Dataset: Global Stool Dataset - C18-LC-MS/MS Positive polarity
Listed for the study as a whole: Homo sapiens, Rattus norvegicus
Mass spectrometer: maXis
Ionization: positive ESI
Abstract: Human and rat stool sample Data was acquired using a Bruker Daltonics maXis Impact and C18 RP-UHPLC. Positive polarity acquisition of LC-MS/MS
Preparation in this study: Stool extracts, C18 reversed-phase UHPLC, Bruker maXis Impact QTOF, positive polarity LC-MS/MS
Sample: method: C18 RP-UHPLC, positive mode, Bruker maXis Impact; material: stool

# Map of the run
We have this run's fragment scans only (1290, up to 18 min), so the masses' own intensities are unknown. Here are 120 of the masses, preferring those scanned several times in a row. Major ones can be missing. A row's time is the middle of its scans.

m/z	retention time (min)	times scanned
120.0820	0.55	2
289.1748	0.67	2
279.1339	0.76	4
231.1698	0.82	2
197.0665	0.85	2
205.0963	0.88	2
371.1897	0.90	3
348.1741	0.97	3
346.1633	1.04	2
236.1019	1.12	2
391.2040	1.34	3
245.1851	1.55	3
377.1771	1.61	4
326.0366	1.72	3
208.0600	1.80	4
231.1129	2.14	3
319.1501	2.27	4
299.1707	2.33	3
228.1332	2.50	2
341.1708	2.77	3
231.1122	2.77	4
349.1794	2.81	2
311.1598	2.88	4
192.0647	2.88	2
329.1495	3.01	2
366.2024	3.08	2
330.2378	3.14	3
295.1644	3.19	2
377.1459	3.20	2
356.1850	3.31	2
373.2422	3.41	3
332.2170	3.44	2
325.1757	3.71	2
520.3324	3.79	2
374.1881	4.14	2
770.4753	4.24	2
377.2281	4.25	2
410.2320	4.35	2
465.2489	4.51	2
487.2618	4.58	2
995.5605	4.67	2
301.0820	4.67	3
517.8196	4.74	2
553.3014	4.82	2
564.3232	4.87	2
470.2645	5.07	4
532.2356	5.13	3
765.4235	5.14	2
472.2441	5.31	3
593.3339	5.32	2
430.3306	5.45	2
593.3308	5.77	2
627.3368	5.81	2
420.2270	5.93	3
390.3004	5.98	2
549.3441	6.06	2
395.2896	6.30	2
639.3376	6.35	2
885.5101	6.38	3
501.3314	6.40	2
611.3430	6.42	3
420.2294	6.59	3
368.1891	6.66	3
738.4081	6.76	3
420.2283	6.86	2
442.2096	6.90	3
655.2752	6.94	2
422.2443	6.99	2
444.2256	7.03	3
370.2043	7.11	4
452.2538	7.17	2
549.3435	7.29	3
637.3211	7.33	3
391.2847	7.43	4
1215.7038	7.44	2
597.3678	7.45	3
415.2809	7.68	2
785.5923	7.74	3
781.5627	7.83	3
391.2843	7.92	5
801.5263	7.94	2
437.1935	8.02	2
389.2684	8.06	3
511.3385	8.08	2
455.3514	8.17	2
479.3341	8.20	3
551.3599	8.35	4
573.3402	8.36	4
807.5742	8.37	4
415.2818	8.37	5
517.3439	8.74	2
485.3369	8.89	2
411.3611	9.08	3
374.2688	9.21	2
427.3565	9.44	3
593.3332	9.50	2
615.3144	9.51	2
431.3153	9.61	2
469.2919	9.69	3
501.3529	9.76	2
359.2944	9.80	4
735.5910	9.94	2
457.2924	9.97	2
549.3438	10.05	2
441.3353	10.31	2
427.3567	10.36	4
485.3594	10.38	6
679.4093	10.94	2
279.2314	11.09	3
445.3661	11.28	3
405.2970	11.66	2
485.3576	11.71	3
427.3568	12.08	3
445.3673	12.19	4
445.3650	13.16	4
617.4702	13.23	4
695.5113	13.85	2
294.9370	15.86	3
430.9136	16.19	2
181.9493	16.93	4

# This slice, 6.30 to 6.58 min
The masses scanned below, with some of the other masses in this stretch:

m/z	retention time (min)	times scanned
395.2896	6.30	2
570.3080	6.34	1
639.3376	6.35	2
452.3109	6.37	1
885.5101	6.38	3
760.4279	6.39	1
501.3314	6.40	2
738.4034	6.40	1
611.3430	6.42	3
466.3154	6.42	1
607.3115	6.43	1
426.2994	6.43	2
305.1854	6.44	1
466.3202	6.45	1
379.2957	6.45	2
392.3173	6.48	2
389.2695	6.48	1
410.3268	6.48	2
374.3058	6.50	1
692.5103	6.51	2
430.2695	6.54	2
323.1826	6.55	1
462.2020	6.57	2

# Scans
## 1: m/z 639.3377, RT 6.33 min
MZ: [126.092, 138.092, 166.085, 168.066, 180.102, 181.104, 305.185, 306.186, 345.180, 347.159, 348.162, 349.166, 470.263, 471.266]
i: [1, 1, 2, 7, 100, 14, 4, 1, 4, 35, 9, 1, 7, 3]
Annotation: Ion C34H47N4O8+, likely [M+H]+ of C34H46N4O8; structure open. Confidence 0.77. Likely class: Tetrapyrroles and derivatives.
Fragment ions:
m/z 168.066 C8H10NO3+
m/z 180.102 C10H14NO2+
m/z 305.185 C17H25N2O3+
m/z 347.159 C18H23N2O5+
m/z 470.263 C26H36N3O5+

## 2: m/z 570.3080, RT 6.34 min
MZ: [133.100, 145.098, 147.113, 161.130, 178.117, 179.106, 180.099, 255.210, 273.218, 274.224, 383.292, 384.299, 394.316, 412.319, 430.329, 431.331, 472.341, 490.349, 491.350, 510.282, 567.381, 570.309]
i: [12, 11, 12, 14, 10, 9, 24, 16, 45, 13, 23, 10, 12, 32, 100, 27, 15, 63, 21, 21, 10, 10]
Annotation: Ion C29H48NO8S+, likely [M+H]+ of C29H47NO8S; structure open. Confidence 0.92. Likely class: Steroids and steroid derivatives.
Fragment ions:
m/z 179.106 C11H15O2+
m/z 255.210 C19H27+
m/z 383.292 C26H39O2+
m/z 412.319 C27H42NO2+
m/z 430.329 C27H44NO3+
m/z 472.341 C29H46NO4+
m/z 490.349 C29H48NO5+
m/z 570.309 precursor

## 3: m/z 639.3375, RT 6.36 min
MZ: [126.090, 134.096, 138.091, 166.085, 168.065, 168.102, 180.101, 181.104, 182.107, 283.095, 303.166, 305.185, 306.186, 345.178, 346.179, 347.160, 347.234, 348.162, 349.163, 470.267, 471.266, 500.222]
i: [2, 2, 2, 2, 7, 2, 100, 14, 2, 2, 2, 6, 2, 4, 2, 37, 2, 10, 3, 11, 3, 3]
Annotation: Ion C34H47N4O8+, likely [M+H]+ of C34H46N4O8; structure open. Confidence 0.76.
Fragment ions:
m/z 168.065 C8H10NO3+
m/z 180.101 C10H14NO2+
m/z 305.185 C17H25N2O3+
m/z 347.160 C18H23N2O5+

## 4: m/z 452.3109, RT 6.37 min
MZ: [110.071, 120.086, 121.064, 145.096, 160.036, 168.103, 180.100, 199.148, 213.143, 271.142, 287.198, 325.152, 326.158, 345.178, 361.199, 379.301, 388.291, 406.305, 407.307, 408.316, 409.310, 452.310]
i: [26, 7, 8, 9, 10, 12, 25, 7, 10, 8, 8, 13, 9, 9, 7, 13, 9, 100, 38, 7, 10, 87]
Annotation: Ion C24H42N3O5+, likely [M+H]+ of C24H41N3O5; structure open. This scan alone may not settle the call. Confidence 0.73.
Ranked candidates for C24H41N3O5 [M+H]+:
O=C(O)CCCCCCCCCCCCCCCCC(=O)NC(Cc1cnc[nH]1)C(=O)O (in silico) 0.13
something else 0.87
Fragment ions:
m/z 110.071 C5H8N3+
m/z 121.064 C8H9O+
m/z 145.096 C6H13N2O2+
m/z 180.100 C10H14NO2+
m/z 199.148 C15H19+
m/z 287.198 C14H27N2O4+
m/z 406.305 C23H40N3O3+
m/z 452.310 precursor

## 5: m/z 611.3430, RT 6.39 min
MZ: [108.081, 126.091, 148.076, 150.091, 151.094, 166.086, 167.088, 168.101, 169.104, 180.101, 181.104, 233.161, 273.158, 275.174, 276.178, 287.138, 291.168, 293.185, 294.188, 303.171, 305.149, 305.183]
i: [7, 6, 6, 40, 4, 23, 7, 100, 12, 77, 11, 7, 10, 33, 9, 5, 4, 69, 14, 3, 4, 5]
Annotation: Best ion formula, uncertain: C33H47N4O7+. Confidence 0.85. Likely class: Tetrapyrroles and derivatives.
Fragment ions:
m/z 108.081 C7H10N+
m/z 126.091 C7H12NO+
m/z 148.076 C9H10NO+
m/z 150.091 C9H12NO+
m/z 166.086 C9H12NO2+
m/z 168.101 C9H14NO2+
m/z 180.101 C10H14NO2+
m/z 273.158 C16H21N2O2+
m/z 275.174 C16H23N2O2+
m/z 287.138 C16H19N2O3+
m/z 291.168 C16H23N2O3+
m/z 293.185 C16H25N2O3+
m/z 305.149 C16H21N2O4+

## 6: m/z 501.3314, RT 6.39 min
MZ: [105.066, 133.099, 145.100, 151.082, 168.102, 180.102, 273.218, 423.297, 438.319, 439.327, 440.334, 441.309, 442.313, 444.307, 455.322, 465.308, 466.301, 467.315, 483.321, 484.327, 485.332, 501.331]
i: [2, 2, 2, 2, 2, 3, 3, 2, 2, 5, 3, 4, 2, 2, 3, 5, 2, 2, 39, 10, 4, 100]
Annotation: Formula candidates: C27H46N2NaO5+ 0.13. Mass differences fit H2O to 483.321, 2 H2O to 465.308.

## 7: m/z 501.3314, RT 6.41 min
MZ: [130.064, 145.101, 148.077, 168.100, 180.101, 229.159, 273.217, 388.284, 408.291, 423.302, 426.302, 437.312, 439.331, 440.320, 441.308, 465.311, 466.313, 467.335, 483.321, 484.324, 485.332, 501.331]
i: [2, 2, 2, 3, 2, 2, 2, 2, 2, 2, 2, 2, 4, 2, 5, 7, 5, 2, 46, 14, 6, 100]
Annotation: Mass differences fit H2O to 483.321, 2 H2O to 465.311, C2H4O2 to 441.308.

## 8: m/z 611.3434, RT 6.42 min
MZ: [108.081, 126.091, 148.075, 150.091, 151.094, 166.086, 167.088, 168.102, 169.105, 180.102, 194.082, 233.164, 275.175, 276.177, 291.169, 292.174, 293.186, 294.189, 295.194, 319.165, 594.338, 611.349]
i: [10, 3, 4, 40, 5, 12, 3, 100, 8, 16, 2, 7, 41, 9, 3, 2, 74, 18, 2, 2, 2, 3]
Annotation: Best ion formula, uncertain: C33H47N4O7+. Confidence 0.85. Likely class: Tetrapyrroles and derivatives.
Fragment ions:
m/z 108.081 C7H10N+
m/z 148.075 C9H10NO+
m/z 150.091 C9H12NO+
m/z 166.086 C9H12NO2+
m/z 168.102 C9H14NO2+
m/z 180.102 C10H14NO2+
m/z 233.164 C14H21N2O+
m/z 275.175 C16H23N2O2+
m/z 293.186 C16H25N2O3+
m/z 611.349 precursor

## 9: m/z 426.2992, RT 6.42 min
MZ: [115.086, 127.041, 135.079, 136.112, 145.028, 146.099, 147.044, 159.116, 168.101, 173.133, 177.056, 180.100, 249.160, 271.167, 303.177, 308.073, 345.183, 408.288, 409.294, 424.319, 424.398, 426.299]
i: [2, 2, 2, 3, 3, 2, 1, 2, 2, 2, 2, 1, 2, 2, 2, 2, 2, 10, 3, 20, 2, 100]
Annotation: Mass differences fit H2O to 408.288. Small ions: 173.133 C13H17+, 136.112 C9H14N+, 115.086 C5H11N2O+.

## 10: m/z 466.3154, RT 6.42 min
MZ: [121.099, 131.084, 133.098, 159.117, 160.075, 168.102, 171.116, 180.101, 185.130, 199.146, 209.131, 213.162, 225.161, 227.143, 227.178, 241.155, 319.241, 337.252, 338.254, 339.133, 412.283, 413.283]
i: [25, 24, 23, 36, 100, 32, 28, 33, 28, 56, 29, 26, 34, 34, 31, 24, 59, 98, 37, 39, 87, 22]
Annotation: Tentatively glycocholic acid, CC(CCC(=O)NCC(=O)O)C1CCC2C3C(O)CC4CC(O)CCC4(C)C3CC(O)C12C (C26H43NO6, [M+H]+). Confidence 0.66. Likely class: Steroids and steroid derivatives.
Ranked candidates for C26H43NO6 [M+H]+:
glycocholic acid, CC(CCC(=O)NCC(=O)O)C1CCC2C3C(O)CC4CC(O)CCC4(C)C3CC(O)C12C 0.66
CC(CCC(=O)NCC(=O)O)C1CCC2C3(O)CCC4CC(O)CCC4(C)C3CC(O)C12C 0.09
CC(CCC(=O)NCC(=O)O)C1CCC2C3CC(O)C4C(O)CCCC4(C)C3CC(O)C12C 0.04
CC(CCC(=O)NCC(=O)O)C1CCC2C3CC(O)C4CC(O)CCC4(C)C3CC(O)C12C 0.04
CC(CCC(=O)O)C1CCC2C3C(O)CC4CC(O)CC(C(=O)CN)C4(C)C3CC(O)C12C 0.03
something else 0.14
Fragment ions:
m/z 159.117 C12H15+
m/z 160.075 C10H10NO+
m/z 168.102 C9H14NO2+
m/z 171.116 C13H15+
m/z 180.101 C10H14NO2+
m/z 199.146 C15H19+
m/z 209.131 C16H17+
m/z 227.143 C16H19O+
m/z 227.178 C17H23+
m/z 319.241 C24H31+
m/z 337.252 C24H33O+
m/z 412.283 C26H38NO3+

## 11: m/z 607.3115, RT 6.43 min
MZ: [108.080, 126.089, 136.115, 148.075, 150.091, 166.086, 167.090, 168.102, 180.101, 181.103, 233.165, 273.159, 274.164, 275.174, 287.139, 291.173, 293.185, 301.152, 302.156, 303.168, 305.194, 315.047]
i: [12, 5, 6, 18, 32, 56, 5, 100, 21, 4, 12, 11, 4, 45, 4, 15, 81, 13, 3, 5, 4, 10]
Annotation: Ion C33H43N4O7+, likely [M+H]+ of C33H42N4O7; structure open. Confidence 0.73.
Fragment ions:
m/z 108.080 C7H10N+
m/z 148.075 C9H10NO+
m/z 150.091 C9H12NO+
m/z 166.086 C9H12NO2+
m/z 168.102 C9H14NO2+
m/z 180.101 C10H14NO2+
m/z 233.165 C14H21N2O+
m/z 273.159 C16H21N2O2+
m/z 275.174 C16H23N2O2+
m/z 287.139 C16H19N2O3+
m/z 291.173 C21H23O+
m/z 293.185 C16H25N2O3+
m/z 303.168 C17H23N2O3+

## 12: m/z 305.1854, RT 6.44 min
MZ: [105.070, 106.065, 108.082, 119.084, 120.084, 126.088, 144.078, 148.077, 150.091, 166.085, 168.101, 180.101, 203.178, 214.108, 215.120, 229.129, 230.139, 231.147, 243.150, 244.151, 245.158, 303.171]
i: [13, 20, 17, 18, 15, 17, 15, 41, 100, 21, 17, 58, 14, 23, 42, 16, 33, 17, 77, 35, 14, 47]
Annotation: Ion C17H25N2O3+, likely [M+H]+ of C17H24N2O3; structure open. This scan alone may not settle the call. Confidence 0.90.
Fragment ions:
m/z 105.070 C8H9+
m/z 106.065 C7H8N+
m/z 119.084 C9H11+
m/z 148.077 C9H10NO+
m/z 150.091 C9H12NO+
m/z 166.085 C9H12NO2+
m/z 168.101 C9H14NO2+
m/z 180.101 C10H14NO2+
m/z 203.178 C15H23+
m/z 214.108 C13H14N2O+•
m/z 230.139 C14H18N2O+•
m/z 231.147 C14H19N2O+
m/z 243.150 C15H19N2O+

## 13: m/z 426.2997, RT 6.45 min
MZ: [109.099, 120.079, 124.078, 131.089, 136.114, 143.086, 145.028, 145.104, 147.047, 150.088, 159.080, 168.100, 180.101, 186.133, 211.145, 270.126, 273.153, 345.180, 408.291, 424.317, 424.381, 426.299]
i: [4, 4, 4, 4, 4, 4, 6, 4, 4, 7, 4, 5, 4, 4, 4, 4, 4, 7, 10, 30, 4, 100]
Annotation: Best ion formula, uncertain: C27H40NO3+.

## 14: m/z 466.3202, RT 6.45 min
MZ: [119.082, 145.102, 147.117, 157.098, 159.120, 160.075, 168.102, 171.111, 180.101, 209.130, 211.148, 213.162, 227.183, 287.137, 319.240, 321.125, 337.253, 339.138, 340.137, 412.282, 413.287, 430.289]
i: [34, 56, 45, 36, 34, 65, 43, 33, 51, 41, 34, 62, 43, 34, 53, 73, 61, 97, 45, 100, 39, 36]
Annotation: Small ions: 147.117 C11H15+, 145.102 C11H13+.

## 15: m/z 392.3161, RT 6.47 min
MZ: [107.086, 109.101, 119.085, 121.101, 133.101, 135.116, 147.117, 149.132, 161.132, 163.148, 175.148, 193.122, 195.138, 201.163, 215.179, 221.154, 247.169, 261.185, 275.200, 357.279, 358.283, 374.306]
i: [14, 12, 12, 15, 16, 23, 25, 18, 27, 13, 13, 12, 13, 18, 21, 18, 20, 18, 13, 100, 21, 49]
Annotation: Ion formula C24H42NO3+; adduct and structure open. Confidence 1.00. Likely class: Steroids and steroid derivatives.
Fragment ions:
m/z 107.086 C8H11+
m/z 109.101 C8H13+
m/z 119.085 C9H11+
m/z 121.101 C9H13+
m/z 133.101 C10H13+
m/z 135.116 C10H15+
m/z 147.117 C11H15+
m/z 149.132 C11H17+
m/z 161.132 C12H17+
m/z 163.148 C12H19+
m/z 175.148 C13H19+
m/z 193.122 C12H17O2+
m/z 195.138 C12H19O2+
m/z 201.163 C15H21+
m/z 215.179 C16H23+
m/z 221.154 C14H21O2+
m/z 247.169 C16H23O2+
m/z 261.185 C17H25O2+
m/z 275.200 C18H27O2+
m/z 357.279 C24H37O2+
m/z 374.306 C24H40NO2+

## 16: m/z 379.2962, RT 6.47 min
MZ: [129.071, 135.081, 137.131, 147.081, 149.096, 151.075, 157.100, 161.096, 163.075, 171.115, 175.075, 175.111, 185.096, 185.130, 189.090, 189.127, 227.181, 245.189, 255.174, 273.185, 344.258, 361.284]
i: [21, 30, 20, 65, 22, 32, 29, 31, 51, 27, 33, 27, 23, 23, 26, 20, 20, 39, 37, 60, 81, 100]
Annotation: Ion C22H39N2O3+, likely [M+H]+ of C22H38N2O3; structure open. Confidence 0.75.
Fragment ions:
m/z 135.081 C9H11O+
m/z 137.131 C10H17+
m/z 147.081 C10H11O+
m/z 149.096 C10H13O+
m/z 151.075 C9H11O2+
m/z 157.100 C12H13+
m/z 161.096 C11H13O+
m/z 163.075 C10H11O2+
m/z 171.115 C13H15+
m/z 175.075 C11H11O2+
m/z 175.111 C12H15O+
m/z 185.096 C13H13O+
m/z 189.090 C12H13O2+
m/z 189.127 C13H17O+
m/z 245.189 C17H25O+
m/z 344.258 C22H34NO2+
m/z 361.284 C22H37N2O2+

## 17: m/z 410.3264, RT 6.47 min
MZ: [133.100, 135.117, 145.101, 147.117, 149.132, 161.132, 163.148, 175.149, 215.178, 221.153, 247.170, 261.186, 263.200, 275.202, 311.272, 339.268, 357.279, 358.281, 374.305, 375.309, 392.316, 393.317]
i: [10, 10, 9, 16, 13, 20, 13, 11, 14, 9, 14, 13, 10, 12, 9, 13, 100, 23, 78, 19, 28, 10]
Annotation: Best ion formula, uncertain: C24H44NO4+. This scan alone may not settle the call. Confidence 0.80.
Fragment ions:
m/z 135.117 C10H15+
m/z 145.101 C11H13+
m/z 147.117 C11H15+
m/z 149.132 C11H17+
m/z 161.132 C12H17+
m/z 163.148 C12H19+
m/z 175.149 C13H19+
m/z 215.178 C16H23+
m/z 221.153 C14H21O2+
m/z 263.200 C17H27O2+
m/z 311.272 C23H35+
m/z 339.268 C24H35O+
m/z 357.279 C24H37O2+
m/z 374.305 C24H40NO2+
m/z 392.316 C24H42NO3+

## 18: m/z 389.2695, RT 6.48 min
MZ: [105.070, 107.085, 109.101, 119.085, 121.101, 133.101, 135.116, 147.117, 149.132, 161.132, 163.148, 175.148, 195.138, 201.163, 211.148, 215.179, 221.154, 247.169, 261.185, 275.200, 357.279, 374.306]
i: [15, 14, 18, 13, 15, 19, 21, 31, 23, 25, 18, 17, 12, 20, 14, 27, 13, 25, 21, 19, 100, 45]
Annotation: Ion C24H37O4+, likely [M+H]+ of C24H36O4; structure open. Confidence 0.74.
Fragment ions:
m/z 105.070 C8H9+
m/z 107.085 C8H11+
m/z 109.101 C8H13+
m/z 119.085 C9H11+
m/z 121.101 C9H13+
m/z 133.101 C10H13+
m/z 135.116 C10H15+
m/z 147.117 C11H15+
m/z 149.132 C11H17+
m/z 161.132 C12H17+
m/z 163.148 C12H19+
m/z 175.148 C13H19+
m/z 195.138 C12H19O2+
m/z 201.163 C15H21+
m/z 211.148 C16H19+
m/z 215.179 C16H23+
m/z 221.154 C14H21O2+
m/z 247.169 C16H23O2+
m/z 261.185 C17H25O2+
m/z 275.200 C18H27O2+

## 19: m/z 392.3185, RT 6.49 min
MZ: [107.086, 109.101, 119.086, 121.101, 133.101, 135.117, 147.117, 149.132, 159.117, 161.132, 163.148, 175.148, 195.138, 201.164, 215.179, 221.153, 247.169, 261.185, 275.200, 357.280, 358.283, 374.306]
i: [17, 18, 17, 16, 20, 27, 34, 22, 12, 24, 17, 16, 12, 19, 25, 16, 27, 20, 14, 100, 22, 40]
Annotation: [M+H]+ of C24H41NO3; a weak lead is CC(CCC(=O)O)C1CCC2C3C(O)CC4CC(N)CCC4(C)C3CCC12C or something close to it. Confidence 0.50. Likely class: Steroids and steroid derivatives.
Ranked candidates for C24H41NO3 [M+H]+:
CC(CCC(=O)O)C1CCC2C3C(O)CC4CC(N)CCC4(C)C3CCC12C 0.12
CC(CCC(=O)O)C1CCC2C3CCC4CC(N)CCC4(C)C3CC(O)C12C 0.08
something else 0.80
Fragment ions:
m/z 107.086 C8H11+
m/z 109.101 C8H13+
m/z 119.086 C9H11+
m/z 121.101 C9H13+
m/z 133.101 C10H13+
m/z 135.117 C10H15+
m/z 147.117 C11H15+
m/z 149.132 C11H17+
m/z 159.117 C12H15+
m/z 161.132 C12H17+
m/z 163.148 C12H19+
m/z 175.148 C13H19+
m/z 195.138 C12H19O2+
m/z 201.164 C15H21+
m/z 215.179 C16H23+
m/z 221.153 C14H21O2+
m/z 247.169 C16H23O2+
m/z 261.185 C17H25O2+
m/z 275.200 C18H27O2+
m/z 357.280 C24H37O2+
m/z 374.306 C24H40NO2+

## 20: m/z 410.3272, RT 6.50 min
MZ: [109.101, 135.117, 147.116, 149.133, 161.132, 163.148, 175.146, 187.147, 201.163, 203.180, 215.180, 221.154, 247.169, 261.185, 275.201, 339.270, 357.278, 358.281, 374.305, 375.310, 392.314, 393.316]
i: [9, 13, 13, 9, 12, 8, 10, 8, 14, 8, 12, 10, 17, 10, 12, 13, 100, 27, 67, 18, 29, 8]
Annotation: Best ion formula, uncertain: C24H44NO4+. This scan alone may not settle the call. Confidence 0.80.
Fragment ions:
m/z 109.101 C8H13+
m/z 135.117 C10H15+
m/z 147.116 C11H15+
m/z 149.133 C11H17+
m/z 161.132 C12H17+
m/z 163.148 C12H19+
m/z 175.146 C13H19+
m/z 187.147 C14H19+
m/z 201.163 C15H21+
m/z 203.180 C15H23+
m/z 215.180 C16H23+
m/z 221.154 C14H21O2+
m/z 339.270 C24H35O+
m/z 357.278 C24H37O2+
m/z 374.305 C24H40NO2+
m/z 392.314 C24H42NO3+

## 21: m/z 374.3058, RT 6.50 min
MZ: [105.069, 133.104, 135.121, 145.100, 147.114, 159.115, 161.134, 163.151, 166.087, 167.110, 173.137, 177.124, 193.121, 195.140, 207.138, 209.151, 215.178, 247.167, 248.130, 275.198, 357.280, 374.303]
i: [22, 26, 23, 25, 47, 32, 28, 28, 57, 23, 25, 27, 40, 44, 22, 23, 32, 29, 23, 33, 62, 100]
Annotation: Comes out with scan 19, and the two masses fit one molecule, C24H41NO3, as [M+H]+ there and [M+H-H2O]+ here. That would make the ion C24H40NO2+.

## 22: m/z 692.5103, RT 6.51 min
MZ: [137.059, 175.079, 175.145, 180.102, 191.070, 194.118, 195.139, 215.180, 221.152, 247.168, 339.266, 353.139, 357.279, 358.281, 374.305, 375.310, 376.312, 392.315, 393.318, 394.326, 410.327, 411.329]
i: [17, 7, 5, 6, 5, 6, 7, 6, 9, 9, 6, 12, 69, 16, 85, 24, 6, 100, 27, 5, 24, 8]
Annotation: Formula candidates: C37H74NO8S+ 0.38.

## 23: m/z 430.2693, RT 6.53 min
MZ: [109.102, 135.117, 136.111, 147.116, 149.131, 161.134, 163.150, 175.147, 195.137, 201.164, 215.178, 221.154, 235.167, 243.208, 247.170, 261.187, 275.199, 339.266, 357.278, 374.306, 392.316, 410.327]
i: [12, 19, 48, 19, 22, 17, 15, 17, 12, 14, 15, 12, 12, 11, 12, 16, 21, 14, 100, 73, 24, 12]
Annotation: Small ions: 147.116 C11H15+, 136.111 C9H14N+, 135.117 C10H15+, 109.102 C8H13+.

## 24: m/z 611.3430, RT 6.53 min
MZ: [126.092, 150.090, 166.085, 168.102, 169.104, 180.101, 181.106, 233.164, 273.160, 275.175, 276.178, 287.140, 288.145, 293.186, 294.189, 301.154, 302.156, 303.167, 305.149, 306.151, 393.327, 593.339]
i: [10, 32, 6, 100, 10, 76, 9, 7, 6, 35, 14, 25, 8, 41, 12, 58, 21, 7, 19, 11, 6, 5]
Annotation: Ion C33H47N4O7+, likely [M+H]+ of C33H46N4O7; structure open. This scan alone may not settle the call. Confidence 0.76.
Fragment ions:
m/z 150.090 C9H12NO+
m/z 168.102 C9H14NO2+
m/z 180.101 C10H14NO2+
m/z 233.164 C14H21N2O+
m/z 273.160 C16H21N2O2+
m/z 275.175 C16H23N2O2+
m/z 287.140 C16H19N2O3+
m/z 293.186 C16H25N2O3+
m/z 301.154 C17H21N2O3+
m/z 303.167 C12H23N4O5+
m/z 305.149 C16H21N2O4+
m/z 393.327 C27H41N2+

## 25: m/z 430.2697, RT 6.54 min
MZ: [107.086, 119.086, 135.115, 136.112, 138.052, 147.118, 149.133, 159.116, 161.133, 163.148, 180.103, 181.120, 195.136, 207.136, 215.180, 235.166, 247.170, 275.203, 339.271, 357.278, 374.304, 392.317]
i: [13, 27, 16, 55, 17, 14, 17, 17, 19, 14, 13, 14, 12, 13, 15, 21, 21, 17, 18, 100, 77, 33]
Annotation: Small ions: 163.148 C12H19+, 159.116 C12H15+, 149.133 C11H17+, 136.112 C9H14N+, 119.086 C9H11+, 107.086 C8H11+.

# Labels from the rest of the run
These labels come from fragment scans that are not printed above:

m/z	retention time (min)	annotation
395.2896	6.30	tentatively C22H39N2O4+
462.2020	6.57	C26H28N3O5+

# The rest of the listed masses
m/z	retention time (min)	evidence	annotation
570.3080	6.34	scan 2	probably C29H47NO8S [M+H]+
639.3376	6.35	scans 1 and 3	probably C34H46N4O8 [M+H]+
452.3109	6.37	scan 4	probably C24H41N3O5 [M+H]+
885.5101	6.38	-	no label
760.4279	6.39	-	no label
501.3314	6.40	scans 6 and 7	no label
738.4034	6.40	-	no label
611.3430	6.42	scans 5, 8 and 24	probably C33H46N4O7 [M+H]+
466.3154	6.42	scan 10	tentatively glycocholic acid, C26H43NO6 [M+H]+
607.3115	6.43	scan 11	probably C33H42N4O7 [M+H]+
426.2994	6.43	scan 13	tentatively C27H40NO3+
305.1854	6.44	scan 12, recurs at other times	probably C17H24N2O3 [M+H]+ (perhaps background, or a peak's tail)
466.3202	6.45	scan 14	no label
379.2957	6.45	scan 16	probably C22H38N2O3 [M+H]+
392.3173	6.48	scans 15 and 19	tentatively CC(CCC(=O)O)C1CCC2C3C(O)CC4CC(N)CCC4(C)C3CCC12C or an isomer, C24H41NO3 [M+H]+
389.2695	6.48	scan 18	probably C24H36O4 [M+H]+
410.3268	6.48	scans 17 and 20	tentatively C24H44NO4+
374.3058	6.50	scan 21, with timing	probably [M+H-H2O]+ of the molecule that gives 392.3173 (C24H41NO3)
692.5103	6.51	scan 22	no label
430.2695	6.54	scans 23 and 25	no label
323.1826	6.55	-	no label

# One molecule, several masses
- At 6.48 min, 2 masses probably come from one molecule, tentatively CC(CCC(=O)O)C1CCC2C3C(O)CC4CC(N)CCC4(C)C3CCC12C or an isomer (C24H41NO3): 392.3173 [M+H]+ and 374.3058 [M+H-H2O]+.